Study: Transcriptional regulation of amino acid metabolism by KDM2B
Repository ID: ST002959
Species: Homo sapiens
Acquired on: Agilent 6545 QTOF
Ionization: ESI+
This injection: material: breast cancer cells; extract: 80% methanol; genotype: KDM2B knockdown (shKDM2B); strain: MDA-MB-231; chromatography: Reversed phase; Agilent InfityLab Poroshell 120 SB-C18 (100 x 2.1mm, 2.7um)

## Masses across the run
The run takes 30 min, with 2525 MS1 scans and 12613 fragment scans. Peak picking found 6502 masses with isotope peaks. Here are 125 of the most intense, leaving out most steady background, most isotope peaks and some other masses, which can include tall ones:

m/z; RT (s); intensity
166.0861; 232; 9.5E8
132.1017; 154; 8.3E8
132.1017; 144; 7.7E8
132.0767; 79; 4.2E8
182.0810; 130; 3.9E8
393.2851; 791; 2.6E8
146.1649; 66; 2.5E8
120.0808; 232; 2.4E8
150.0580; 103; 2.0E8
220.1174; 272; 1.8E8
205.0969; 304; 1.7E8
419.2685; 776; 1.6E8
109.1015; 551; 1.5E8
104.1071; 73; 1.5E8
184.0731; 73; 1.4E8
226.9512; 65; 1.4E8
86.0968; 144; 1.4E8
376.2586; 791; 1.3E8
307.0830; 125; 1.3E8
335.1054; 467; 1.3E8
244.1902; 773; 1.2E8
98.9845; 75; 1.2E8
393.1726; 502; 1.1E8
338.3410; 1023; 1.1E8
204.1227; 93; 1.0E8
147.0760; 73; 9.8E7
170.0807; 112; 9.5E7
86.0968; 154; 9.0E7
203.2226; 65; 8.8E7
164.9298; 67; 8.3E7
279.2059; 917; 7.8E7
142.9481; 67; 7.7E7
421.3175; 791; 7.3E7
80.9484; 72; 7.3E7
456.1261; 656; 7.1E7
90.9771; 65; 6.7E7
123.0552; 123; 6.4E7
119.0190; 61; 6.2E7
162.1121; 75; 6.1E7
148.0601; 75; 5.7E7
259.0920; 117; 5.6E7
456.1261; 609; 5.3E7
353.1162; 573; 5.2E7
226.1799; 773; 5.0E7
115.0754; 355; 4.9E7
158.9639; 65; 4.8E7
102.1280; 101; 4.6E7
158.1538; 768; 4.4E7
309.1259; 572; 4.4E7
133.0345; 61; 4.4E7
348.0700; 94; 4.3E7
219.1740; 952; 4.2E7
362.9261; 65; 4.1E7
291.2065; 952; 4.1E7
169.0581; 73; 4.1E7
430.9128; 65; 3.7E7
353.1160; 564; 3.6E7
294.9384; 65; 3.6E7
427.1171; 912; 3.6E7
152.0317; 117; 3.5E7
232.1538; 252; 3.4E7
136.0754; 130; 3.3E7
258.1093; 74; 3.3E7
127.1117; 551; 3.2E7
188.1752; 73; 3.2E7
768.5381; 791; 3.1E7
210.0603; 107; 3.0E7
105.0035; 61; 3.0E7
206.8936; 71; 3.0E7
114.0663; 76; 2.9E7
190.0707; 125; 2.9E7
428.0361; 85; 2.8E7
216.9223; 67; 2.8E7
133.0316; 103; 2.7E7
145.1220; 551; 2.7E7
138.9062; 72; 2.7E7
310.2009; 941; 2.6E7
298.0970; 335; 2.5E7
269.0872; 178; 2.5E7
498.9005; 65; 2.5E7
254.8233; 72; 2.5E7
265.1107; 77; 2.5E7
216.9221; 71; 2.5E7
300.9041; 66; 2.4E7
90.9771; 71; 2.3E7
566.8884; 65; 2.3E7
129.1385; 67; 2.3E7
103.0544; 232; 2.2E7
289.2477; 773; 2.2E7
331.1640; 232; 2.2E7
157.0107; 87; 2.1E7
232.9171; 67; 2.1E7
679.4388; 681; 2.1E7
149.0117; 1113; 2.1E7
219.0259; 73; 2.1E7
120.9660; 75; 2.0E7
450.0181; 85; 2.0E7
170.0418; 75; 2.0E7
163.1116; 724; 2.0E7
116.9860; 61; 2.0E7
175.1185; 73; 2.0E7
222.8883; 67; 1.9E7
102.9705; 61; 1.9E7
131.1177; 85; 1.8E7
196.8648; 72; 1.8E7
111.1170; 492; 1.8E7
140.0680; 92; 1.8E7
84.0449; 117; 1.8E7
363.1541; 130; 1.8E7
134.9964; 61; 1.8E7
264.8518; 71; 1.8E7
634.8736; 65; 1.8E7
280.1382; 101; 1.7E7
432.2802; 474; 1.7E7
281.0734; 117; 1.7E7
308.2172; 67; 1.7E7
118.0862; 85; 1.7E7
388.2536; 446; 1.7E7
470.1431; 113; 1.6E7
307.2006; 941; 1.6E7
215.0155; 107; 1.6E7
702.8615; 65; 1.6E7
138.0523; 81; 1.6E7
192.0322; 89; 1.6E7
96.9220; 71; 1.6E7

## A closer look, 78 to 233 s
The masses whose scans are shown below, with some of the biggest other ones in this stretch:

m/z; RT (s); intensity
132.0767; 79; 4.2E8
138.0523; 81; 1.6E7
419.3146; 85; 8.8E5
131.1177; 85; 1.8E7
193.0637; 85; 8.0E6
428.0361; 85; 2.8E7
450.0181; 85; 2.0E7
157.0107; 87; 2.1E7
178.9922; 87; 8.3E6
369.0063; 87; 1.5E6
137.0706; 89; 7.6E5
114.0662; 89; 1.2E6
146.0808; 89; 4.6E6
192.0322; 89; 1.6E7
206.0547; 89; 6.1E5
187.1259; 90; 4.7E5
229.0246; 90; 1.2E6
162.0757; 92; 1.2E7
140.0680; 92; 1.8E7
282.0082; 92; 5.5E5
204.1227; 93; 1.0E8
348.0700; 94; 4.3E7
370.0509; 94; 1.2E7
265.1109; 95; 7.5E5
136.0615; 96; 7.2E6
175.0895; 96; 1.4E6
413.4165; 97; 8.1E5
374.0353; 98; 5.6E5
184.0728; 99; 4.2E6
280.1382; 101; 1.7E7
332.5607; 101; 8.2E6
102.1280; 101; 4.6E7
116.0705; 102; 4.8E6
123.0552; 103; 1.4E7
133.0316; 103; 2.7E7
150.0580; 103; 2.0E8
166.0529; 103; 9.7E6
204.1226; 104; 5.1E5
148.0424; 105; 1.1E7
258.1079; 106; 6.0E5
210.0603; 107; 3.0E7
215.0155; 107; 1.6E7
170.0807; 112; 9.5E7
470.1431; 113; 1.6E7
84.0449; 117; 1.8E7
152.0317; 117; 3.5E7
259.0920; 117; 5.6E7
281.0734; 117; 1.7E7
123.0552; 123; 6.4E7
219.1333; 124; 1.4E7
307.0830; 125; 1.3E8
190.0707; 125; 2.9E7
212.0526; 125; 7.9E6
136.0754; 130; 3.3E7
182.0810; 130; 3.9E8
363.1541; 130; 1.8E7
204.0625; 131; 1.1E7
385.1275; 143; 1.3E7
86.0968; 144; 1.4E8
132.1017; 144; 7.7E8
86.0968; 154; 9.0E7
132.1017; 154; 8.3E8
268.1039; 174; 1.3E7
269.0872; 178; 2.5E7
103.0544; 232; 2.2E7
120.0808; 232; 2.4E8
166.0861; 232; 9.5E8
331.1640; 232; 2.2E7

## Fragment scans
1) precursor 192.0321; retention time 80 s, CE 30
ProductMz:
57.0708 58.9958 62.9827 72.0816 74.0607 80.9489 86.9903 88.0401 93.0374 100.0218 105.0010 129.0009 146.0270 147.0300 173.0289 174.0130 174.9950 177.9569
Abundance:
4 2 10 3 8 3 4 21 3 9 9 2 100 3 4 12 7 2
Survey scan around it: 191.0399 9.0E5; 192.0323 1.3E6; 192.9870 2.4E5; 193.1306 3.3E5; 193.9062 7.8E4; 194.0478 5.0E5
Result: Likely formula C6H9NO4S ([M+H]+, ion C6H10NO4S+). Likely class: Carboxylic acids and derivatives.
Annotated peaks: m/z 57.0708 C4H9+; m/z 74.0607 C3H8NO+; m/z 88.0401 C3H6NO2+; m/z 100.0218 C4H6NS+ (C2H4O4 lost); m/z 105.0010 C3H5O2S+ (C3H5NO2 lost); m/z 146.0270 C5H8NO2S+ (CH2O2 lost)
Possible structures for C6H9NO4S [M+H]+ (probability): 2-methyl-1,3-thiazolidine-2,4-dicarboxylic acid, CC1(C(=O)O)NC(C(=O)O)CS1 50%; 2-(carboxymethyl)-1,3-thiazolidine-4-carboxylic acid, O=C(O)CC1NC(C(=O)O)CS1 8%; 2-methyl-1,3-thiazolidine-2,5-dicarboxylic acid, CC1(C(=O)O)NCC(C(=O)O)S1 5%; thiomorpholine-3,5-dicarboxylic acid, O=C(O)C1CSCC(C(=O)O)N1 4%; other 33%

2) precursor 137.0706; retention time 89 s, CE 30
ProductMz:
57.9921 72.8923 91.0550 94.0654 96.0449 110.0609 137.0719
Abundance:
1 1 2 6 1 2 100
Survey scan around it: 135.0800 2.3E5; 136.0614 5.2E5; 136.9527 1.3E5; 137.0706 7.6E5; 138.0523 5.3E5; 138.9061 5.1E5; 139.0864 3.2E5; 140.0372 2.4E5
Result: Ion formula C7H9N2O+; adduct and structure open.
Annotated peaks: m/z 94.0654 C6H8N+ (HNCO lost); m/z 96.0449 C5H6NO+ (C2H3N lost); m/z 110.0609 C6H8NO+ (HCN lost); m/z 137.0719 C7H9N2O+ (precursor)

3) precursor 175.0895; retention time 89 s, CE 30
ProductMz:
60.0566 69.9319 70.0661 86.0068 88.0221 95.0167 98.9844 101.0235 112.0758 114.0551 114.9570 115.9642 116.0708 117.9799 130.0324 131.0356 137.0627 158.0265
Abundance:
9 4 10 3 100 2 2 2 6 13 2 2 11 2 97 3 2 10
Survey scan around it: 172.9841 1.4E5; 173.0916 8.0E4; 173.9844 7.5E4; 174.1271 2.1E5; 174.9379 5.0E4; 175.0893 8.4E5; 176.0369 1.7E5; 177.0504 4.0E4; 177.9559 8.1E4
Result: Likely formula C7H14N2OS ([M+H]+, ion C7H15N2OS+).
Annotated peaks: m/z 70.0661 C4H8N+; m/z 88.0221 C3H6NS+ (C4H9NO lost); m/z 112.0758 C6H10NO+ (CH5NS lost); m/z 130.0324 C5H8NOS+ (C2H7N lost)
Possible structures for C7H14N2OS [M+H]+ (probability): N,N-dimethylmorpholine-4-carbothioamide, CN(C)C(=S)N1CCOCC1 36%; other 64%

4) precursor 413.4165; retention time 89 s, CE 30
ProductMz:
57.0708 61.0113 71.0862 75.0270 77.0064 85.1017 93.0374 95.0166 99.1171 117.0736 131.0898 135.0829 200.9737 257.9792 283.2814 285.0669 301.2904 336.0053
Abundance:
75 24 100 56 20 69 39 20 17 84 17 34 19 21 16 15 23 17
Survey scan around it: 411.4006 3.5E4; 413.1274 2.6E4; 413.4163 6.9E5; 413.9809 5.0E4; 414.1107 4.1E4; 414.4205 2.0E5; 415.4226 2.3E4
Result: Small ions: 99.1171 C7H15+, 85.1017 C6H13+, 71.0862 C5H11+.

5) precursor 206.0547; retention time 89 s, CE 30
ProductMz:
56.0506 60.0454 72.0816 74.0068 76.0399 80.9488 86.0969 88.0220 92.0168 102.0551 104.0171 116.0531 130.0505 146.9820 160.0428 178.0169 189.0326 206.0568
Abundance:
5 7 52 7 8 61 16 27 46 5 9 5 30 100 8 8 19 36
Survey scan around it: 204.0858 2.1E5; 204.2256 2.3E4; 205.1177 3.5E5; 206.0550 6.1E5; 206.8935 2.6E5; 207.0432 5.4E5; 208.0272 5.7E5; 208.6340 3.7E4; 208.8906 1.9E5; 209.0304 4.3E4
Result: Ion formula probably C5H14NNaO4P+.

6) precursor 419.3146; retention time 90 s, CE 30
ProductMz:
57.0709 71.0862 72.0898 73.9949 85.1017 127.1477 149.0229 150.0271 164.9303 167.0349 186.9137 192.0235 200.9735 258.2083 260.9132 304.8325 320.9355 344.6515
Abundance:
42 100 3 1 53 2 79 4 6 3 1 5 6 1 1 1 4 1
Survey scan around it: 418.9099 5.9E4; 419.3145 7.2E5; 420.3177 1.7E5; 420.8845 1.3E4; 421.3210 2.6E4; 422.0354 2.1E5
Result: Likely formula C26H42O4 ([M+H]+, ion C26H43O4+). The call may need more than this one scan.
Annotated peaks: m/z 57.0709 C4H9+; m/z 71.0862 C5H11+; m/z 85.1017 C6H13+; m/z 149.0229 C8H5O3+

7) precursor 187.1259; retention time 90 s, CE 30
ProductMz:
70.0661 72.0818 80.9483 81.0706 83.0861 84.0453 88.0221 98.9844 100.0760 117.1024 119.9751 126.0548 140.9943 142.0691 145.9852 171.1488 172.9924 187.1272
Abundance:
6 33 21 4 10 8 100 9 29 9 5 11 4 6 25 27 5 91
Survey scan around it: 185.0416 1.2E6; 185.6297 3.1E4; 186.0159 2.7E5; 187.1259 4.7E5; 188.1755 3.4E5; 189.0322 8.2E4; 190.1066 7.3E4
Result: Ion formula probably C9H19N2S+. The call may need more than this one scan.
Annotated peaks: m/z 70.0661 C4H8N+; m/z 72.0818 C4H10N+; m/z 81.0706 C6H9+; m/z 83.0861 C6H11+; m/z 88.0221 C3H6NS+ (C6H13N lost); m/z 142.0691 C7H12NS+ (C2H7N lost); m/z 187.1272 C9H19N2S+ (precursor)
Possible structures for C9H18N2S [M+H]+ (probability): 3-cyclohexyl-1,1-dimethylthiourea, CN(C)C(=S)NC1CCCCC1 53%; other 47%

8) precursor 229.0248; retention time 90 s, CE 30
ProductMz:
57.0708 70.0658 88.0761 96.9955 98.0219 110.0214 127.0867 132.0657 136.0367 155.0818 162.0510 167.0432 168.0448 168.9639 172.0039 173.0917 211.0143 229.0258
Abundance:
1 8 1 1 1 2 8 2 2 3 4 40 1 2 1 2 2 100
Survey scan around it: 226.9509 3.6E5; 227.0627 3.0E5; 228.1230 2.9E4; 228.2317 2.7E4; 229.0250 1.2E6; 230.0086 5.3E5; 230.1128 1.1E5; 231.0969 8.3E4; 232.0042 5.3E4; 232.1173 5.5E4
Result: Likely formula C6H10N2O4S ([M+Na]+, ion C6H10N2NaO4S+). Likely class: Carboxylic acids and derivatives.
Annotated peaks: m/z 70.0658 C4H8N+; m/z 110.0214 C3H5NNaO2+; m/z 132.0657 C5H10NO3+ (CNNaOS lost); m/z 136.0367 C5H7NNaO2+ (CH3NO2S lost); m/z 167.0432 C5H8N2NaO3+ (CH2OS lost); m/z 229.0258 C6H10N2NaO4S+ (precursor)
Possible structures for C6H10N2O4S [M+Na]+ (probability): O=C(O)CNC(=O)C1CS(=O)CN1 (in silico) 19%; other 81%

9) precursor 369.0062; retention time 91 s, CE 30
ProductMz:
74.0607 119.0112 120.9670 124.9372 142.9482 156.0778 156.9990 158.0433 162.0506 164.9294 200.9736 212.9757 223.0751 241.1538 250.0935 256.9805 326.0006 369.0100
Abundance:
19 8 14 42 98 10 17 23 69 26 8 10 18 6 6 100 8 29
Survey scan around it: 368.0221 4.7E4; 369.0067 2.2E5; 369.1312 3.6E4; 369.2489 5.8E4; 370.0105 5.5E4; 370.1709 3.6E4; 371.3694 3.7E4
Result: Small ions: 156.0778 C6H10N3O2+, 74.0607 C3H8NO+.

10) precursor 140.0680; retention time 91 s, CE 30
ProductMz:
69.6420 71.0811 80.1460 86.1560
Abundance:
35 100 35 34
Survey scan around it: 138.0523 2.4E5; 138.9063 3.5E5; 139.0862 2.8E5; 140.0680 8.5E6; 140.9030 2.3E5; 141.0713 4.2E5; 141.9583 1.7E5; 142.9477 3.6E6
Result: Ion formula C5H11NNaO2+; adduct and structure open. This ion alone may not settle the call. Some main peaks are unassigned, so the spectrum may be mixed.

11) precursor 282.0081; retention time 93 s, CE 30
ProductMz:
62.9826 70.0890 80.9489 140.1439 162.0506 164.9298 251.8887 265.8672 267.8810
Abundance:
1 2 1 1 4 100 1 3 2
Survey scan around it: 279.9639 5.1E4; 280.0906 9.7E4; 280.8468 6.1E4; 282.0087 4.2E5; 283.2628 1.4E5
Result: Likely inorganic or metal-containing ion.

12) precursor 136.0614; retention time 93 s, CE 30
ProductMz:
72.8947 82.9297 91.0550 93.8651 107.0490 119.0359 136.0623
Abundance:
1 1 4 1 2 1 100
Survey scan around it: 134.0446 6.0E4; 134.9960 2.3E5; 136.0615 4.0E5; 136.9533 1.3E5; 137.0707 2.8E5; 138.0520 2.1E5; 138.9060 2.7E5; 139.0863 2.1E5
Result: Ion formula probably C5H6N5+. Possibly formed in the source.

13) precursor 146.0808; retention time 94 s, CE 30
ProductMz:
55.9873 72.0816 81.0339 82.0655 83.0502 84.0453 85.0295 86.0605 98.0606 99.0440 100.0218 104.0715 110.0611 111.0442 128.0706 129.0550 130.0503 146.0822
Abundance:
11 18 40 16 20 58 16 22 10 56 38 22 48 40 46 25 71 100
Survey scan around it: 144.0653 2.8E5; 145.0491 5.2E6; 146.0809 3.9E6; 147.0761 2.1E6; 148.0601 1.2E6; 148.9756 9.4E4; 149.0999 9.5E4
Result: Ion formula C6H12NO3+; adduct and structure open.
Annotated peaks: m/z 72.0816 C4H10N+ (C2H2O3 lost); m/z 81.0339 C5H5O+; m/z 82.0655 C5H8N+ (CH2O2 + H2O lost); m/z 83.0502 C5H7O+ (CH5NO2 lost); m/z 84.0453 C4H6NO+ (C2H6O2 lost); m/z 85.0295 C4H5O2+ (C2H7NO lost); m/z 86.0605 C4H8NO+ (C2H4O2 lost); m/z 98.0606 C5H8NO+ (CH4O2 lost); m/z 99.0440 C5H7O2+ (CH5NO lost); m/z 104.0715 C4H10NO2+ (C2H2O lost); m/z 110.0611 C6H8NO+ (2 H2O lost); m/z 111.0442 C6H7O2+ (H2O + NH3 lost); m/z 128.0706 C6H10NO2+ (H2O lost); m/z 129.0550 C6H9O3+ (NH3 lost); m/z 130.0503 C5H8NO3+ (CH4 lost); m/z 146.0822 C6H12NO3+ (precursor)

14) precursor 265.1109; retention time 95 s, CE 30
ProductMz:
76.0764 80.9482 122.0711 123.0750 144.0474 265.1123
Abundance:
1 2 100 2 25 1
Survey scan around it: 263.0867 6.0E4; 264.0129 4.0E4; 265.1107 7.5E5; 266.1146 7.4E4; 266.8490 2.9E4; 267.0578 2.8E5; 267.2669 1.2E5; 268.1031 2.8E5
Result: Ion formula C12H17N4OS+; adduct and structure open. Likely class: Diazines.
Annotated peaks: m/z 122.0711 C6H8N3+; m/z 144.0474 C6H10NOS+; m/z 265.1123 C12H17N4OS+ (precursor)

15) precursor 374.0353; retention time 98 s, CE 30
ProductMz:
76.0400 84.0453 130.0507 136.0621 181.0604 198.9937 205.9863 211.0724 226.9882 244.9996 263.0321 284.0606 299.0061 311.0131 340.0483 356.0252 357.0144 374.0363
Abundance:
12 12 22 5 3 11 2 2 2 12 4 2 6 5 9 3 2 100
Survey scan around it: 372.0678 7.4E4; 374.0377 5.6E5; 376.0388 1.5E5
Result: Neutral losses: C2H5NO2 to 299.0061. Small ions: 136.0621 C5H6N5+, 130.0507 C5H8NO3+, 76.0400 C2H6NO2+.

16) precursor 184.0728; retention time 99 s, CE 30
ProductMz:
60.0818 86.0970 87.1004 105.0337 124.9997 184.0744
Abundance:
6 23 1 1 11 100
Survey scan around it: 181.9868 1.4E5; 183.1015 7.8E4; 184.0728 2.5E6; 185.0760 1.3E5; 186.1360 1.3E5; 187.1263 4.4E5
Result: Ion formula C5H15NO4P+; adduct and structure open.
Annotated peaks: m/z 60.0818 C3H10N+; m/z 86.0970 C5H12N+ (H3PO4 lost); m/z 124.9997 C2H6O4P+ (C3H9N lost); m/z 184.0744 C5H15NO4P+ (precursor)

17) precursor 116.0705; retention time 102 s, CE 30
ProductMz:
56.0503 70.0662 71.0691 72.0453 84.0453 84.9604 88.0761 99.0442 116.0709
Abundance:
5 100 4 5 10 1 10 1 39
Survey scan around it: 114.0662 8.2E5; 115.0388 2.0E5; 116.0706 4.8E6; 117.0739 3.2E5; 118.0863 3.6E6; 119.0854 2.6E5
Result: Ion formula C5H10NO2+; adduct and structure open. Possibly formed in the source.
Annotated peaks: m/z 56.0503 C3H6N+ (C2H4O2 lost); m/z 70.0662 C4H8N+ (CH2O2 lost); m/z 72.0453 C3H6NO+ (C2H4O lost); m/z 84.0453 C4H6NO+ (CH4O lost); m/z 88.0761 C4H10NO+ (CO lost); m/z 116.0709 C5H10NO2+ (precursor)

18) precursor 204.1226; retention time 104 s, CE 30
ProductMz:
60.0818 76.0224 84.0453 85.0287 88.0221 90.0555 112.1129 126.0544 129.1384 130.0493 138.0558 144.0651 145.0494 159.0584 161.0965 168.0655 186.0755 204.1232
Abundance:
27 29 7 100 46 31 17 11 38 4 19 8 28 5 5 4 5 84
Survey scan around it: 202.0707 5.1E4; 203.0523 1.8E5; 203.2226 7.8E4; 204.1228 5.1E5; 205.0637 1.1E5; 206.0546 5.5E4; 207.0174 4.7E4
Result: Ion formula C9H18NO4+; adduct and structure open.
Annotated peaks: m/z 60.0818 C3H10N+; m/z 84.0453 C4H6NO+; m/z 85.0287 C4H5O2+; m/z 90.0555 C3H8NO2+; m/z 112.1129 C7H14N+ (C2H4O4 lost); m/z 126.0544 C6H8NO2+; m/z 138.0558 C7H8NO2+; m/z 144.0651 C6H10NO3+ (C3H8O lost); m/z 145.0494 C6H9O4+ (C3H9N lost); m/z 204.1232 C9H18NO4+ (precursor)

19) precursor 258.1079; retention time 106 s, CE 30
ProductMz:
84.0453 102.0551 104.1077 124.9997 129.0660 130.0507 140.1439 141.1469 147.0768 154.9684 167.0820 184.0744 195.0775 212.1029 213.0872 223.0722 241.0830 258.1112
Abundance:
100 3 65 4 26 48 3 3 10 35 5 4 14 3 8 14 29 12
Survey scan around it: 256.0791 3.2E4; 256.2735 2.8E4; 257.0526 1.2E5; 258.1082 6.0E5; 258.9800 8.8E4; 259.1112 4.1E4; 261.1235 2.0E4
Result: Ion formula C10H16N3O5+; adduct and structure open. This ion alone may not settle the call.
Annotated peaks: m/z 84.0453 C4H6NO+; m/z 129.0660 C5H9N2O2+; m/z 130.0507 C5H8NO3+; m/z 147.0768 C5H11N2O3+; m/z 167.0820 C8H11N2O2+ (C2H5NO3 lost); m/z 195.0775 C9H11N2O3+ (CH5NO2 lost); m/z 213.0872 C9H13N2O4+ (CH3NO lost); m/z 223.0722 C10H11N2O4+ (H2O + NH3 lost); m/z 241.0830 C10H13N2O5+ (NH3 lost); m/z 258.1112 C10H16N3O5+ (precursor)

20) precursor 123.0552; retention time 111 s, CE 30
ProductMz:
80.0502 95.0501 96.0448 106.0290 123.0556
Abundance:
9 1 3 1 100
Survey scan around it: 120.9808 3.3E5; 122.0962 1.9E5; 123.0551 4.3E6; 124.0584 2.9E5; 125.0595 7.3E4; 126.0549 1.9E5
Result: Best structure, with high confidence: Nicotinamide, NC(=O)c1cccnc1 (C6H6N2O, [M+H]+). Likely class: Pyridines and derivatives.
Annotated peaks: m/z 80.0502 C5H6N+ (HNCO lost); m/z 96.0448 C5H6NO+ (HCN lost); m/z 106.0290 C6H4NO+ (NH3 lost); m/z 123.0556 C6H7N2O+ (precursor)
Possible structures for C6H6N2O [M+H]+ (probability): Nicotinamide, NC(=O)c1cccnc1 91%; other 9%

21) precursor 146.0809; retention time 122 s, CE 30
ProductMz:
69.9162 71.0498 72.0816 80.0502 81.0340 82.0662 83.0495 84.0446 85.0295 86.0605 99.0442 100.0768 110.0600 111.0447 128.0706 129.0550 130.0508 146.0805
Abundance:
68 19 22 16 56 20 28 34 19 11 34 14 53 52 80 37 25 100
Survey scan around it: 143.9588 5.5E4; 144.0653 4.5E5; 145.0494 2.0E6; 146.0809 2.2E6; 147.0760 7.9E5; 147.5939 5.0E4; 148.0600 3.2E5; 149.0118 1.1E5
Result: Ion formula C6H12NO3+; adduct and structure open.
Annotated peaks: m/z 71.0498 C4H7O+ (C2H5NO2 lost); m/z 72.0816 C4H10N+ (C2H2O3 lost); m/z 80.0502 C5H6N+; m/z 81.0340 C5H5O+; m/z 82.0662 C5H8N+ (CH2O2 + H2O lost); m/z 83.0495 C5H7O+ (CH5NO2 lost); m/z 84.0446 C4H6NO+ (C2H6O2 lost); m/z 85.0295 C4H5O2+ (C2H7NO lost); m/z 86.0605 C4H8NO+ (C2H4O2 lost); m/z 99.0442 C5H7O2+ (CH5NO lost); m/z 100.0768 C5H10NO+ (CH2O2 lost); m/z 110.0600 C6H8NO+ (2 H2O lost); m/z 111.0447 C6H7O2+ (H2O + NH3 lost); m/z 128.0706 C6H10NO2+ (H2O lost); m/z 129.0550 C6H9O3+ (NH3 lost); m/z 130.0508 C5H8NO3+ (CH4 lost); m/z 146.0805 C6H12NO3+ (precursor)

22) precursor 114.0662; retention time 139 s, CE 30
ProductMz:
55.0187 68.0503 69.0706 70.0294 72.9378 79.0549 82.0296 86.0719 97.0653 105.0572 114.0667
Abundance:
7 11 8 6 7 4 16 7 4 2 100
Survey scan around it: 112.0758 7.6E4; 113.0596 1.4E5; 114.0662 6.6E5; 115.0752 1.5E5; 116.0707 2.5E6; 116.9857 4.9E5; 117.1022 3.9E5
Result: Ion formula probably C4H8N3O+.

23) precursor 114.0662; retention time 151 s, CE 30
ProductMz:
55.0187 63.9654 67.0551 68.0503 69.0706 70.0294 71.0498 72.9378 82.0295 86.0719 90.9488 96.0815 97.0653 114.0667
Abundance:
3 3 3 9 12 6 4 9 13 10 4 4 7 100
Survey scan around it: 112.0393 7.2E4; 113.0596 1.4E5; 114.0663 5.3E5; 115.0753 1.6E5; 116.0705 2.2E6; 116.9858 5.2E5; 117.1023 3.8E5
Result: Ion formula probably C4H8N3O+.

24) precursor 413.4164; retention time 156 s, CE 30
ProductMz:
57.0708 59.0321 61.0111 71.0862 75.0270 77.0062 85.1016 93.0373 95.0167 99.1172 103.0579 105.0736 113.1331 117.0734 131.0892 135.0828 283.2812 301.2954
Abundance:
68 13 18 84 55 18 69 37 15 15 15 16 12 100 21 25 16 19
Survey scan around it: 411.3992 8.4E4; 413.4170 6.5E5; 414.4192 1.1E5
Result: Small ions: 113.1331 C8H17+, 99.1172 C7H15+, 85.1016 C6H13+, 71.0862 C5H11+.

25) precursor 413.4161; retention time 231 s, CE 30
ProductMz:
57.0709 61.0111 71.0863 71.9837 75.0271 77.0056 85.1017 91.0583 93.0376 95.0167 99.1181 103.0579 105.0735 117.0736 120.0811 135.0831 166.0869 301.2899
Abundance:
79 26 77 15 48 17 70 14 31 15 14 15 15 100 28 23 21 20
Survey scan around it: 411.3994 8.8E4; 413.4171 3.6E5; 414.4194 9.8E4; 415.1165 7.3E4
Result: Small ions: 166.0869 C9H12NO2+, 120.0811 C8H10N+, 85.1017 C6H13+, 71.0863 C5H11+.

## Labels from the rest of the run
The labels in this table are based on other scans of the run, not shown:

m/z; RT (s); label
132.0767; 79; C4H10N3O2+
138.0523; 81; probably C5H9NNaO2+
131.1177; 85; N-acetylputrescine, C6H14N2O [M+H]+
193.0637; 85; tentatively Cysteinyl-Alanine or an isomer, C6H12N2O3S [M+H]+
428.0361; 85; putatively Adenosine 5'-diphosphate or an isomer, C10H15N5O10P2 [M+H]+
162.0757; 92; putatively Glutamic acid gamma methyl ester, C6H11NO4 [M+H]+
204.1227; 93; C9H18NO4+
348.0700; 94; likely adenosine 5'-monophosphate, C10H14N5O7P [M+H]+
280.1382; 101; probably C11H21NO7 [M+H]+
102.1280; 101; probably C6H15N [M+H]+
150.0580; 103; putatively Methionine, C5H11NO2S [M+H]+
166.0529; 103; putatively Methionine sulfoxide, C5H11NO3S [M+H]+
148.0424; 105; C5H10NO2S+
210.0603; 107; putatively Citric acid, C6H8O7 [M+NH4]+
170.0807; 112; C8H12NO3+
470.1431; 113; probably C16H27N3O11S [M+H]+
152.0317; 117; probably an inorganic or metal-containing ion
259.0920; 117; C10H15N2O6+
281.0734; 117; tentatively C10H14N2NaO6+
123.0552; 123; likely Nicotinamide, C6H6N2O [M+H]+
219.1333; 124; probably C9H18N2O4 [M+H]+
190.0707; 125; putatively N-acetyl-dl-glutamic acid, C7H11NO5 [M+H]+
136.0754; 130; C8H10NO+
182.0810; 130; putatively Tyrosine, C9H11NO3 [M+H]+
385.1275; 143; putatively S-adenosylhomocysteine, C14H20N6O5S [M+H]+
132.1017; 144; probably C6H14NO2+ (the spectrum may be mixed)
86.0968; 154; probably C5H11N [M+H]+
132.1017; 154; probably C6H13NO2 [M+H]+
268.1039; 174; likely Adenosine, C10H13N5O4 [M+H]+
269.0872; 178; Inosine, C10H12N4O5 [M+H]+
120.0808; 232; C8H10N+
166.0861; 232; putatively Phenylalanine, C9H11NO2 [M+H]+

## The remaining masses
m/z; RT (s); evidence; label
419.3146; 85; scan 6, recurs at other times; probably C26H42O4 [M+H]+ (perhaps background, or a peak's tail)
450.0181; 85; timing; probably [M+Na]+ of the molecule that gives 428.0361 (putatively Adenosine 5'-diphosphate or an isomer)
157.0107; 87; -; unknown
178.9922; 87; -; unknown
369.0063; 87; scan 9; unknown
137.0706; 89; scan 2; C7H9N2O+
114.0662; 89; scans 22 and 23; tentatively C4H8N3O+
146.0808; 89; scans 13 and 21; C6H12NO3+
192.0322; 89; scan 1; probably C6H9NO4S [M+H]+
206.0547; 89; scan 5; tentatively C5H14NNaO4P+
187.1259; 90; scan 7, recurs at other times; tentatively C9H19N2S+ (perhaps background, or a peak's tail)
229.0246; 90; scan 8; probably C6H10N2O4S [M+Na]+
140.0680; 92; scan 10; probably C5H11NNaO2+ (the spectrum may be mixed)
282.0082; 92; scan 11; probably an inorganic or metal-containing ion
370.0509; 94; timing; probably [M+Na]+ of the molecule that gives 348.0700 (likely adenosine 5'-monophosphate)
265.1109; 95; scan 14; C12H17N4OS+
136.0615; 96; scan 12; tentatively C5H6N5+
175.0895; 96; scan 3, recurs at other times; probably C7H14N2OS [M+H]+ (perhaps background, or a peak's tail)
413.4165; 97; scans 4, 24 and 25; unknown
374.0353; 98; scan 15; unknown
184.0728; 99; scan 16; C5H15NO4P+
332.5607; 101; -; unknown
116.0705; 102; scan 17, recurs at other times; probably C5H10NO2+ (perhaps background, or a peak's tail)
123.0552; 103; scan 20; Nicotinamide, C6H6N2O [M+H]+
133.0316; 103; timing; probably [M+H-NH3]+ of the molecule that gives 150.0580 (putatively Methionine)
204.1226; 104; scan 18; C9H18NO4+
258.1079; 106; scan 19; probably C10H16N3O5+
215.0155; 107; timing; probably [M+Na]+ of the molecule that gives 210.0603 (putatively Citric acid)
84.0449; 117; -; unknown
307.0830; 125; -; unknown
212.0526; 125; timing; probably [M+Na]+ of the molecule that gives 190.0707 (putatively N-acetyl-dl-glutamic acid)
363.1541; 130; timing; probably [2M+H]+ of the molecule that gives 182.0810 (putatively Tyrosine)
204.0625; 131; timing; probably [M+Na]+ of the molecule that gives 182.0810 (putatively Tyrosine)
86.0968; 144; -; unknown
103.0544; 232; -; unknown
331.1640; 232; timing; probably [2M+H]+ of the molecule that gives 166.0861 (putatively Phenylalanine)

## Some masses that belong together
- At 85 s, 2 masses probably come from one molecule, putatively Adenosine 5'-diphosphate or an isomer (C10H15N5O10P2): 428.0361 [M+H]+ and 450.0181 [M+Na]+.
- At 94 s, 2 masses probably come from one molecule, likely adenosine 5'-monophosphate (C10H14N5O7P): 348.0700 [M+H]+ and 370.0509 [M+Na]+.
- At 103 s, 2 masses probably come from one molecule, putatively Methionine (C5H11NO2S): 150.0580 [M+H]+ and 133.0316 [M+H-NH3]+.
- At 107 s, 2 masses probably come from one molecule, putatively Citric acid (C6H8O7): 210.0603 [M+NH4]+ and 215.0155 [M+Na]+.
- At 125 s, 2 masses probably come from one molecule, putatively N-acetyl-dl-glutamic acid (C7H11NO5): 190.0707 [M+H]+ and 212.0526 [M+Na]+.
- At 130 s, 3 masses probably come from one molecule, putatively Tyrosine (C9H11NO3): 182.0810 [M+H]+, 204.0625 [M+Na]+ and 363.1541 [2M+H]+.
- At 232 s, 2 masses probably come from one molecule, putatively Phenylalanine (C9H11NO2): 166.0861 [M+H]+ and 331.1640 [2M+H]+.